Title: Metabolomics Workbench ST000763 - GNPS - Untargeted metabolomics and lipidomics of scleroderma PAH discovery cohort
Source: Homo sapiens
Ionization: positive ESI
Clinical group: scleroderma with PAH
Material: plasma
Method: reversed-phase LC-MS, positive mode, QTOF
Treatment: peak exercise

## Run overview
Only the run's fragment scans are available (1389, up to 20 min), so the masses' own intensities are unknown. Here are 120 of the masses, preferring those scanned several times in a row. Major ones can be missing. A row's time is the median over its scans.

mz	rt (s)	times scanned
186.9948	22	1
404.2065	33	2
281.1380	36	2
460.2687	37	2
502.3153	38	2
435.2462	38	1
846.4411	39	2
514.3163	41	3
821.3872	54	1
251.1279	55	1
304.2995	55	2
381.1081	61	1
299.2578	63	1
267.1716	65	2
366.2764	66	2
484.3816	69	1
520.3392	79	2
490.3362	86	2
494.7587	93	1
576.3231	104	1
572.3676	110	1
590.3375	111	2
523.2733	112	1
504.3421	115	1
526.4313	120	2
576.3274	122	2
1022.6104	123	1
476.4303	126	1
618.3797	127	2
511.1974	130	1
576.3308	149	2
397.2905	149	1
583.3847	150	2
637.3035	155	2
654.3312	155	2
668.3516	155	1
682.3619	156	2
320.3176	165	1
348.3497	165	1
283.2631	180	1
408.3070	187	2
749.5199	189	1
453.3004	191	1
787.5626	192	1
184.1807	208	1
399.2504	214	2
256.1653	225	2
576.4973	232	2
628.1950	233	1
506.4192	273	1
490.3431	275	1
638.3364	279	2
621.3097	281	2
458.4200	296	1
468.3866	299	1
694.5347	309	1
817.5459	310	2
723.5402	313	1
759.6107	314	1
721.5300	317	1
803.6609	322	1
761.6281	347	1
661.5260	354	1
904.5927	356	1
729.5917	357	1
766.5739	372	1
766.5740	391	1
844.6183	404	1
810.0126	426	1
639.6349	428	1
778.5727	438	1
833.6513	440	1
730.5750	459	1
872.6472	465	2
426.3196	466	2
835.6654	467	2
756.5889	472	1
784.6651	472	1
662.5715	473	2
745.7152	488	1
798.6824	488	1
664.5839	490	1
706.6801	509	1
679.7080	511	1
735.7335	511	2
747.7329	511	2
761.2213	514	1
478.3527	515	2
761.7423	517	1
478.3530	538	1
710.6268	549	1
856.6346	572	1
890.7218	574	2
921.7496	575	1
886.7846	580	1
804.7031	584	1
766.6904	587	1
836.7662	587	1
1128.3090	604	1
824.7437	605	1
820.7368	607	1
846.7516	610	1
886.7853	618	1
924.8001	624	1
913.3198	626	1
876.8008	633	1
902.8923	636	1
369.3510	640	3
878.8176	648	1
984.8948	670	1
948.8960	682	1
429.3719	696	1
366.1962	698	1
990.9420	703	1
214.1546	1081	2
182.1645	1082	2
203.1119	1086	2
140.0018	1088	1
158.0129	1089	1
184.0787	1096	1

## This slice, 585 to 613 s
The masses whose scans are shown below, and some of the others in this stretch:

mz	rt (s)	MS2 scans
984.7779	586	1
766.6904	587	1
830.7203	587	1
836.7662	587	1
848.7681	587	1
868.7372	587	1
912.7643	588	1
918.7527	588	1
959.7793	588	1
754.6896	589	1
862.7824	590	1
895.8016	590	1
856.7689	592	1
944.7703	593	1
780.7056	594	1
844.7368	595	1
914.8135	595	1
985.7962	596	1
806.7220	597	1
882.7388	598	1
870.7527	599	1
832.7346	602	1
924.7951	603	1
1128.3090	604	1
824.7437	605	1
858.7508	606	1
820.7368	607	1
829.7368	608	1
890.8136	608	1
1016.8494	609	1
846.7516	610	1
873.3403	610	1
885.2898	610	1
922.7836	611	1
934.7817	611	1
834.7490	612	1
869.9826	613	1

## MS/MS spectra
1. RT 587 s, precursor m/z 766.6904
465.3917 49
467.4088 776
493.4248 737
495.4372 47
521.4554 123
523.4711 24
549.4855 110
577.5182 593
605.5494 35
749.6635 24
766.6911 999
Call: Lipid: TG 44:1 (C47H88O6, [M+NH4]+). Sum composition; the individual chains are not resolved.
Peaks:
465.3917: C29H53O4+
467.4088: C29H55O4+
493.4248: C31H57O4+
521.4554: C33H61O4+
549.4855: C35H65O4+
577.5182: C37H69O4+ loss of C10H23NO2
605.5494: C39H73O4+ loss of C8H19NO2
766.6911: C47H92NO6+ precursor

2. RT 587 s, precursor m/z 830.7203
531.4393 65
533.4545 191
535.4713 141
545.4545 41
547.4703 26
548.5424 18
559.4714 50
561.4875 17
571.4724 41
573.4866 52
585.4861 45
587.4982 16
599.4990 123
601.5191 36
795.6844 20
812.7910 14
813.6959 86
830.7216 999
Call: triacylglycerol; TG 49:4; C52H92O6; [M+NH4]+.
Peaks:
531.4393: C34H59O4+
533.4545: C34H61O4+
535.4713: C34H63O4+
545.4545: C35H61O4+
547.4703: C35H63O4+
548.5424: C36H70NO2+
559.4714: C36H63O4+
561.4875: C36H65O4+
571.4724: C37H63O4+
573.4866: C37H65O4+
585.4861: C38H65O4+
601.5191: C39H69O4+
795.6844: C52H91O5+ loss of H2O + NH3
813.6959: C52H93O6+ loss of NH3
830.7216: C52H96NO6+ precursor

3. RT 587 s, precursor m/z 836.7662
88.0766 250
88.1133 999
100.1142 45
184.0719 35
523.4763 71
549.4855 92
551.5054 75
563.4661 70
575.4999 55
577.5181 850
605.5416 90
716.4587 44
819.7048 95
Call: Ion formula probably C52H102NO6+. Likely class: Glycerolipids. This scan alone may not settle the call.
Peaks:
549.4855: C35H65O4+
551.5054: C35H67O4+
577.5181: C37H69O4+

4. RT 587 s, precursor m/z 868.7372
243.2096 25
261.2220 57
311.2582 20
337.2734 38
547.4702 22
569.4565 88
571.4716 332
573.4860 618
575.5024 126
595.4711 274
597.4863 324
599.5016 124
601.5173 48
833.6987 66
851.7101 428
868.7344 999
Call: Lipid: TG 52:6 (C55H94O6, [M+NH4]+).
Peaks:
243.2096: C18H27+
261.2220: C18H29O+
337.2734: C21H37O3+
569.4565: C37H61O4+
571.4716: C37H63O4+
573.4860: C37H65O4+
575.5024: C37H67O4+
595.4711: C39H63O4+
597.4863: C39H65O4+
599.5016: C39H67O4+
601.5173: C39H69O4+
833.6987: C55H93O5+ loss of H2O + NH3
851.7101: C55H95O6+ loss of NH3
868.7344: C55H98NO6+ precursor

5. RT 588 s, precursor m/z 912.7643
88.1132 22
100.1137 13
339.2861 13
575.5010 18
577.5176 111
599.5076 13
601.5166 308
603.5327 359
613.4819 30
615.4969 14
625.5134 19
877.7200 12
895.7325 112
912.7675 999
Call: Ion formula probably C57H102NO7+.
Peaks:
575.5010: C37H67O4+
577.5176: C37H69O4+
601.5166: C39H69O4+
603.5327: C39H71O4+
613.4819: C39H65O5+
912.7675: C57H102NO7+ precursor

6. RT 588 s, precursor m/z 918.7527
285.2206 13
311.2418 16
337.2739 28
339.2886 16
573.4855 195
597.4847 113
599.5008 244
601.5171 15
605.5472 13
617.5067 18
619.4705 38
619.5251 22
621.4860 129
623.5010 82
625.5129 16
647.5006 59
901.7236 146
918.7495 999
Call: triacylglycerol; TG 56:9; C59H96O6; [M+NH4]+. Only the total of carbons and double bonds is known.
Peaks:
285.2206: C20H29O+
337.2739: C21H37O3+
339.2886: C21H39O3+
573.4855: C37H65O4+
599.5008: C39H67O4+
601.5171: C39H69O4+
619.4705: C41H63O4+
621.4860: C41H65O4+
623.5010: C41H67O4+
647.5006: C43H67O4+
918.7495: C59H100NO6+ precursor

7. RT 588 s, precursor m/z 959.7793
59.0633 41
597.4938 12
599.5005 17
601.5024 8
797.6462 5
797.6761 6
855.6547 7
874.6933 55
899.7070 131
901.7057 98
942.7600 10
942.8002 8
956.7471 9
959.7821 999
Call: The ion is C61H103N2O6+. This ion alone may not settle the call.

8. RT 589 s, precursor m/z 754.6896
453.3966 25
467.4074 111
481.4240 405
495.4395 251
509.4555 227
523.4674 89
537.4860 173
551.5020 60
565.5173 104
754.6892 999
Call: [M+NH4]+ of TG 43:0, C46H88O6 (rule-based lipid annotation). Only the total of carbons and double bonds is known.
Peaks:
453.3966: C28H53O4+
467.4074: C29H55O4+
481.4240: C30H57O4+
495.4395: C31H59O4+
509.4555: C32H61O4+
537.4860: C34H65O4+
551.5020: C35H67O4+
565.5173: C36H69O4+ loss of C10H23NO2
754.6892: C46H92NO6+ precursor

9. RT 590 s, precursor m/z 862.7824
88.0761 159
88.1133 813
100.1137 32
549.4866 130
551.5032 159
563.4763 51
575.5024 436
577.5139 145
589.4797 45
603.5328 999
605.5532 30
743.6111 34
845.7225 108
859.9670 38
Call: The ion is C54H104NO6+. Likely class: Glycerolipids.
Peaks:
549.4866: C35H65O4+
551.5032: C35H67O4+
575.5024: C37H67O4+
603.5328: C39H71O4+

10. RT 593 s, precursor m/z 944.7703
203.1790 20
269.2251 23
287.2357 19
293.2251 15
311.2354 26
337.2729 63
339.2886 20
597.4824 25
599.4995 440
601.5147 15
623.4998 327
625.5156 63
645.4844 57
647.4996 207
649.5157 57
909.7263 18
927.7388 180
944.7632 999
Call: Lipid: TG 58:10 (C61H98O6, [M+NH4]+).
Peaks:
203.1790: C15H23+
287.2357: C20H31O+
337.2729: C21H37O3+
339.2886: C21H39O3+
944.7632: C61H102NO6+ precursor

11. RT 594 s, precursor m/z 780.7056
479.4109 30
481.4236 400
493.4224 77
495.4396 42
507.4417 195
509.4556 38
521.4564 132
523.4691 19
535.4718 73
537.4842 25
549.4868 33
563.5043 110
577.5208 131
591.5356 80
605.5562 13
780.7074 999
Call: [M+NH4]+ of TG 45:1, C48H90O6 (rule-based lipid annotation). Only the total of carbons and double bonds is known.
Peaks:
479.4109: C30H55O4+
481.4236: C30H57O4+
495.4396: C31H59O4+
507.4417: C32H59O4+
509.4556: C32H61O4+
521.4564: C33H61O4+
535.4718: C34H63O4+
549.4868: C35H65O4+
563.5043: C36H67O4+
577.5208: C37H69O4+
591.5356: C38H71O4+ loss of C10H23NO2
780.7074: C48H94NO6+ precursor

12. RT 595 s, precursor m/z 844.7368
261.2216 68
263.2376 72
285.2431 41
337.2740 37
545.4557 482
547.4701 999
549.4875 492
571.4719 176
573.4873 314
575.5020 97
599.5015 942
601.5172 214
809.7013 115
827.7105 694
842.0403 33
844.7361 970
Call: triacylglycerol; TG 50:4; C53H94O6; [M+NH4]+. Only the total of carbons and double bonds is known.
Peaks:
261.2216: C18H29O+
263.2376: C18H31O+
285.2431: C17H33O3+
545.4557: C35H61O4+
547.4701: C35H63O4+
549.4875: C35H65O4+
571.4719: C37H63O4+
573.4873: C37H65O4+
575.5020: C37H67O4+
599.5015: C39H67O4+
601.5172: C39H69O4+
809.7013: C53H93O5+ loss of H2O + NH3
827.7105: C53H95O6+ loss of NH3
844.7361: C53H98NO6+ precursor

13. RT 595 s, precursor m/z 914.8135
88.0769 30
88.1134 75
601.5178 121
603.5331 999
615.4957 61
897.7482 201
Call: Likely formula C58H104O6 ([M+NH4]+, ion C58H108NO6+). Likely class: Glycerolipids.
Peaks:
601.5178: C39H69O4+
603.5331: C39H71O4+
615.4957: C39H67O5+

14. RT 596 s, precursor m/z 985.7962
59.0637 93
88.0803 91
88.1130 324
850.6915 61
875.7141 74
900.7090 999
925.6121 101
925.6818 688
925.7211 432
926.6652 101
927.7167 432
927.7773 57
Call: Ion formula probably C63H105N2O6+. This ion alone may not settle the call.
Peaks:
88.1130: C5H14N+
850.6915: C54H92NO6+ loss of C9H13N
875.7141: C57H95O6+ loss of C6H10N2
900.7090: C58H94NO6+ loss of C5H11N
925.7211: C60H95NO6+•
927.7167: C59H95N2O6+ loss of C4H10
927.7773: C62H103O5+ loss of CH2N2O

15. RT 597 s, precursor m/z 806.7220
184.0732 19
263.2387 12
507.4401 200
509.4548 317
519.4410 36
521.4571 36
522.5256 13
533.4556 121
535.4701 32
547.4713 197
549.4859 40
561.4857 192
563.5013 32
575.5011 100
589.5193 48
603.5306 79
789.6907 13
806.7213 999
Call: triacylglycerol; TG 47:2; C50H92O6; [M+NH4]+.
Peaks:
507.4401: C32H59O4+
509.4548: C32H61O4+
519.4410: C33H59O4+
521.4571: C33H61O4+
522.5256: C34H68NO2+
533.4556: C34H61O4+
535.4701: C34H63O4+
547.4713: C35H63O4+
549.4859: C35H65O4+
561.4857: C36H65O4+
563.5013: C36H67O4+
575.5011: C37H67O4+
589.5193: C38H69O4+
806.7213: C50H96NO6+ precursor

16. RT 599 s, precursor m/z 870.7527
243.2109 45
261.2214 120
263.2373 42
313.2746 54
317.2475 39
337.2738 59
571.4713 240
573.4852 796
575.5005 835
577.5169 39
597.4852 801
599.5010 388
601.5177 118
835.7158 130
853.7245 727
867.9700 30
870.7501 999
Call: triacylglycerol; TG 52:5; C55H96O6; [M+NH4]+. Sum composition; the individual chains are not resolved.
Peaks:
243.2109: C18H27+
261.2214: C18H29O+
263.2373: C18H31O+
313.2746: C19H37O3+
317.2475: C21H33O2+
337.2738: C21H37O3+
571.4713: C37H63O4+
573.4852: C37H65O4+
577.5169: C37H69O4+
597.4852: C39H65O4+
599.5010: C39H67O4+
601.5177: C39H69O4+
835.7158: C55H95O5+ loss of H2O + NH3
853.7245: C55H97O6+ loss of NH3
870.7501: C55H100NO6+ precursor

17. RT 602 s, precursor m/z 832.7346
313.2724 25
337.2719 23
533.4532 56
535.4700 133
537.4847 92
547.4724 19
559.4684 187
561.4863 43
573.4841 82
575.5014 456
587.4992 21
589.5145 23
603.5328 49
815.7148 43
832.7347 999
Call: [M+NH4]+ of TG 49:3, C52H94O6 (rule-based lipid annotation).
Peaks:
313.2724: C19H37O3+
535.4700: C34H63O4+
547.4724: C35H63O4+
561.4863: C36H65O4+
575.5014: C37H67O4+
603.5328: C39H71O4+
815.7148: C52H95O6+ loss of NH3
832.7347: C52H98NO6+ precursor

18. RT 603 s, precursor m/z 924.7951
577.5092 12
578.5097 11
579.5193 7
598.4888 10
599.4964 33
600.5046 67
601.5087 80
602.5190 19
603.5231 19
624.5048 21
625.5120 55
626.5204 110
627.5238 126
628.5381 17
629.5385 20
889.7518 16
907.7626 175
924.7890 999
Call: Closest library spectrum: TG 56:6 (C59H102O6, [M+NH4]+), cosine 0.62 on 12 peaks; too weak to name it.

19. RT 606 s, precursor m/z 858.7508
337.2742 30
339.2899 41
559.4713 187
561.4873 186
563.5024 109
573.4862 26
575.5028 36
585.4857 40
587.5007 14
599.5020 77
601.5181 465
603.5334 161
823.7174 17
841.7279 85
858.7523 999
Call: Level 3: TG 51:4 | C54H96O6 | [M+NH4]+.
Peaks:
337.2742: C21H37O3+
339.2899: C21H39O3+
559.4713: C36H63O4+
561.4873: C36H65O4+
563.5024: C36H67O4+
573.4862: C37H65O4+
575.5028: C37H67O4+
585.4857: C38H65O4+
599.5020: C39H67O4+
601.5181: C39H69O4+
603.5334: C39H71O4+
841.7279: C54H97O6+ loss of NH3
858.7523: C54H100NO6+ precursor

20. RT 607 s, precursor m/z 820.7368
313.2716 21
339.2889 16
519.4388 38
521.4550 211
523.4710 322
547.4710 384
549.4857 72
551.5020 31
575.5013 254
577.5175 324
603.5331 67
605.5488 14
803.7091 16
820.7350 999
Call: Lipid: TG 48:2 (C51H94O6, [M+NH4]+). Sum composition; the individual chains are not resolved.
Peaks:
339.2889: C21H39O3+
519.4388: C33H59O4+
521.4550: C33H61O4+
523.4710: C33H63O4+
547.4710: C35H63O4+
549.4857: C35H65O4+
551.5020: C35H67O4+
575.5013: C37H67O4+
577.5175: C37H69O4+
603.5331: C39H71O4+
803.7091: C51H95O6+ loss of NH3
820.7350: C51H98NO6+ precursor

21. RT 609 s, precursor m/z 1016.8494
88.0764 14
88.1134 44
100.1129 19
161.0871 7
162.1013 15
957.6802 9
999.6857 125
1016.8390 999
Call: By mass alone: 100.1129 C6H14N+, 88.0764 C4H10NO+.

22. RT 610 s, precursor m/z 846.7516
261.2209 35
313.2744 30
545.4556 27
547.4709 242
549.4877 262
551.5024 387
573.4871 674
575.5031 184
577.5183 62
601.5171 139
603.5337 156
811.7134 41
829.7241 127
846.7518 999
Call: Level 3: TG 50:3 | C53H96O6 | [M+NH4]+. Sum composition; the individual chains are not resolved.
Peaks:
261.2209: C18H29O+
313.2744: C19H37O3+
545.4556: C35H61O4+
547.4709: C35H63O4+
549.4877: C35H65O4+
551.5024: C35H67O4+
573.4871: C37H65O4+
575.5031: C37H67O4+
577.5183: C37H69O4+
601.5171: C39H69O4+
603.5337: C39H71O4+
829.7241: C53H97O6+ loss of NH3
846.7518: C53H100NO6+ precursor

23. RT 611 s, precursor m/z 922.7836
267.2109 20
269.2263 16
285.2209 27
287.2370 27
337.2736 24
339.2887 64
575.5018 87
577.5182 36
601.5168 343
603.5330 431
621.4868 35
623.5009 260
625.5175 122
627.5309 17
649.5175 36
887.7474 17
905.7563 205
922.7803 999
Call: triacylglycerol; TG 56:7; C59H100O6; [M+NH4]+.
Peaks:
267.2109: C20H27+
285.2209: C20H29O+
287.2370: C20H31O+
337.2736: C21H37O3+
339.2887: C21H39O3+
575.5018: C37H67O4+
577.5182: C37H69O4+
601.5168: C39H69O4+
603.5330: C39H71O4+
621.4868: C41H65O4+
623.5009: C41H67O4+
625.5175: C41H69O4+
649.5175: C43H69O4+
887.7474: C59H99O5+ loss of H2O + NH3
905.7563: C59H101O6+ loss of NH3
922.7803: C59H104NO6+ precursor

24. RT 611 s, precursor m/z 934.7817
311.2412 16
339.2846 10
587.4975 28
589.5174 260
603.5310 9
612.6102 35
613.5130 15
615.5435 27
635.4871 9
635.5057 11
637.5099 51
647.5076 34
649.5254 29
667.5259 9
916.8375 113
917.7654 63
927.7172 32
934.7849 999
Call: Lipid: TG 57:8 (C60H100O6, [M+NH4]+). Sum composition; the individual chains are not resolved.
Peaks:
589.5174: C38H69O4+
612.6102: C42H78NO+
635.5057: C42H67O4+
637.5099: C41H67NO4+•
647.5076: C43H67O4+
649.5254: C39H71NO6+•
917.7654: C60H101O6+ loss of NH3
934.7849: C60H104NO6+ precursor

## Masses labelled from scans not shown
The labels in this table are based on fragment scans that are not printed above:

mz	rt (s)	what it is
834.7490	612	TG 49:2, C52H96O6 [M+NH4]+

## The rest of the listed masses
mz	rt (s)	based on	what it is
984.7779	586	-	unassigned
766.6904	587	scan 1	TG 44:1, C47H88O6 [M+NH4]+
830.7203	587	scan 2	TG 49:4, C52H92O6 [M+NH4]+
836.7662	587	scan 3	tentatively C52H102NO6+
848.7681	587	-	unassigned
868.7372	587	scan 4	TG 52:6, C55H94O6 [M+NH4]+
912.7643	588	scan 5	tentatively C57H102NO7+
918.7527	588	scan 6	TG 56:9, C59H96O6 [M+NH4]+
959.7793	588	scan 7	probably C61H103N2O6+
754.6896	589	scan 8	TG 43:0, C46H88O6 [M+NH4]+
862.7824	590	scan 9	C54H104NO6+
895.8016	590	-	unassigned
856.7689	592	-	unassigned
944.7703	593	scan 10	TG 58:10, C61H98O6 [M+NH4]+
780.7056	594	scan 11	TG 45:1, C48H90O6 [M+NH4]+
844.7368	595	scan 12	TG 50:4, C53H94O6 [M+NH4]+
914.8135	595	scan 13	probably C58H104O6 [M+NH4]+
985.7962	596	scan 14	tentatively C63H105N2O6+
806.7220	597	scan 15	TG 47:2, C50H92O6 [M+NH4]+
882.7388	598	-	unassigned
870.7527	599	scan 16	TG 52:5, C55H96O6 [M+NH4]+
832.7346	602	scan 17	TG 49:3, C52H94O6 [M+NH4]+
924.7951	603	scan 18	unassigned
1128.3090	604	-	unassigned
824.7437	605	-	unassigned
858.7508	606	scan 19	TG 51:4, C54H96O6 [M+NH4]+
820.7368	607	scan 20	TG 48:2, C51H94O6 [M+NH4]+
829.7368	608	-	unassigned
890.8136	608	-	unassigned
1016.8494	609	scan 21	unassigned
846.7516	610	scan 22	TG 50:3, C53H96O6 [M+NH4]+
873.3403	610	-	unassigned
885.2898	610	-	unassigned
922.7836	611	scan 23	TG 56:7, C59H100O6 [M+NH4]+
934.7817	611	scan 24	TG 57:8, C60H100O6 [M+NH4]+
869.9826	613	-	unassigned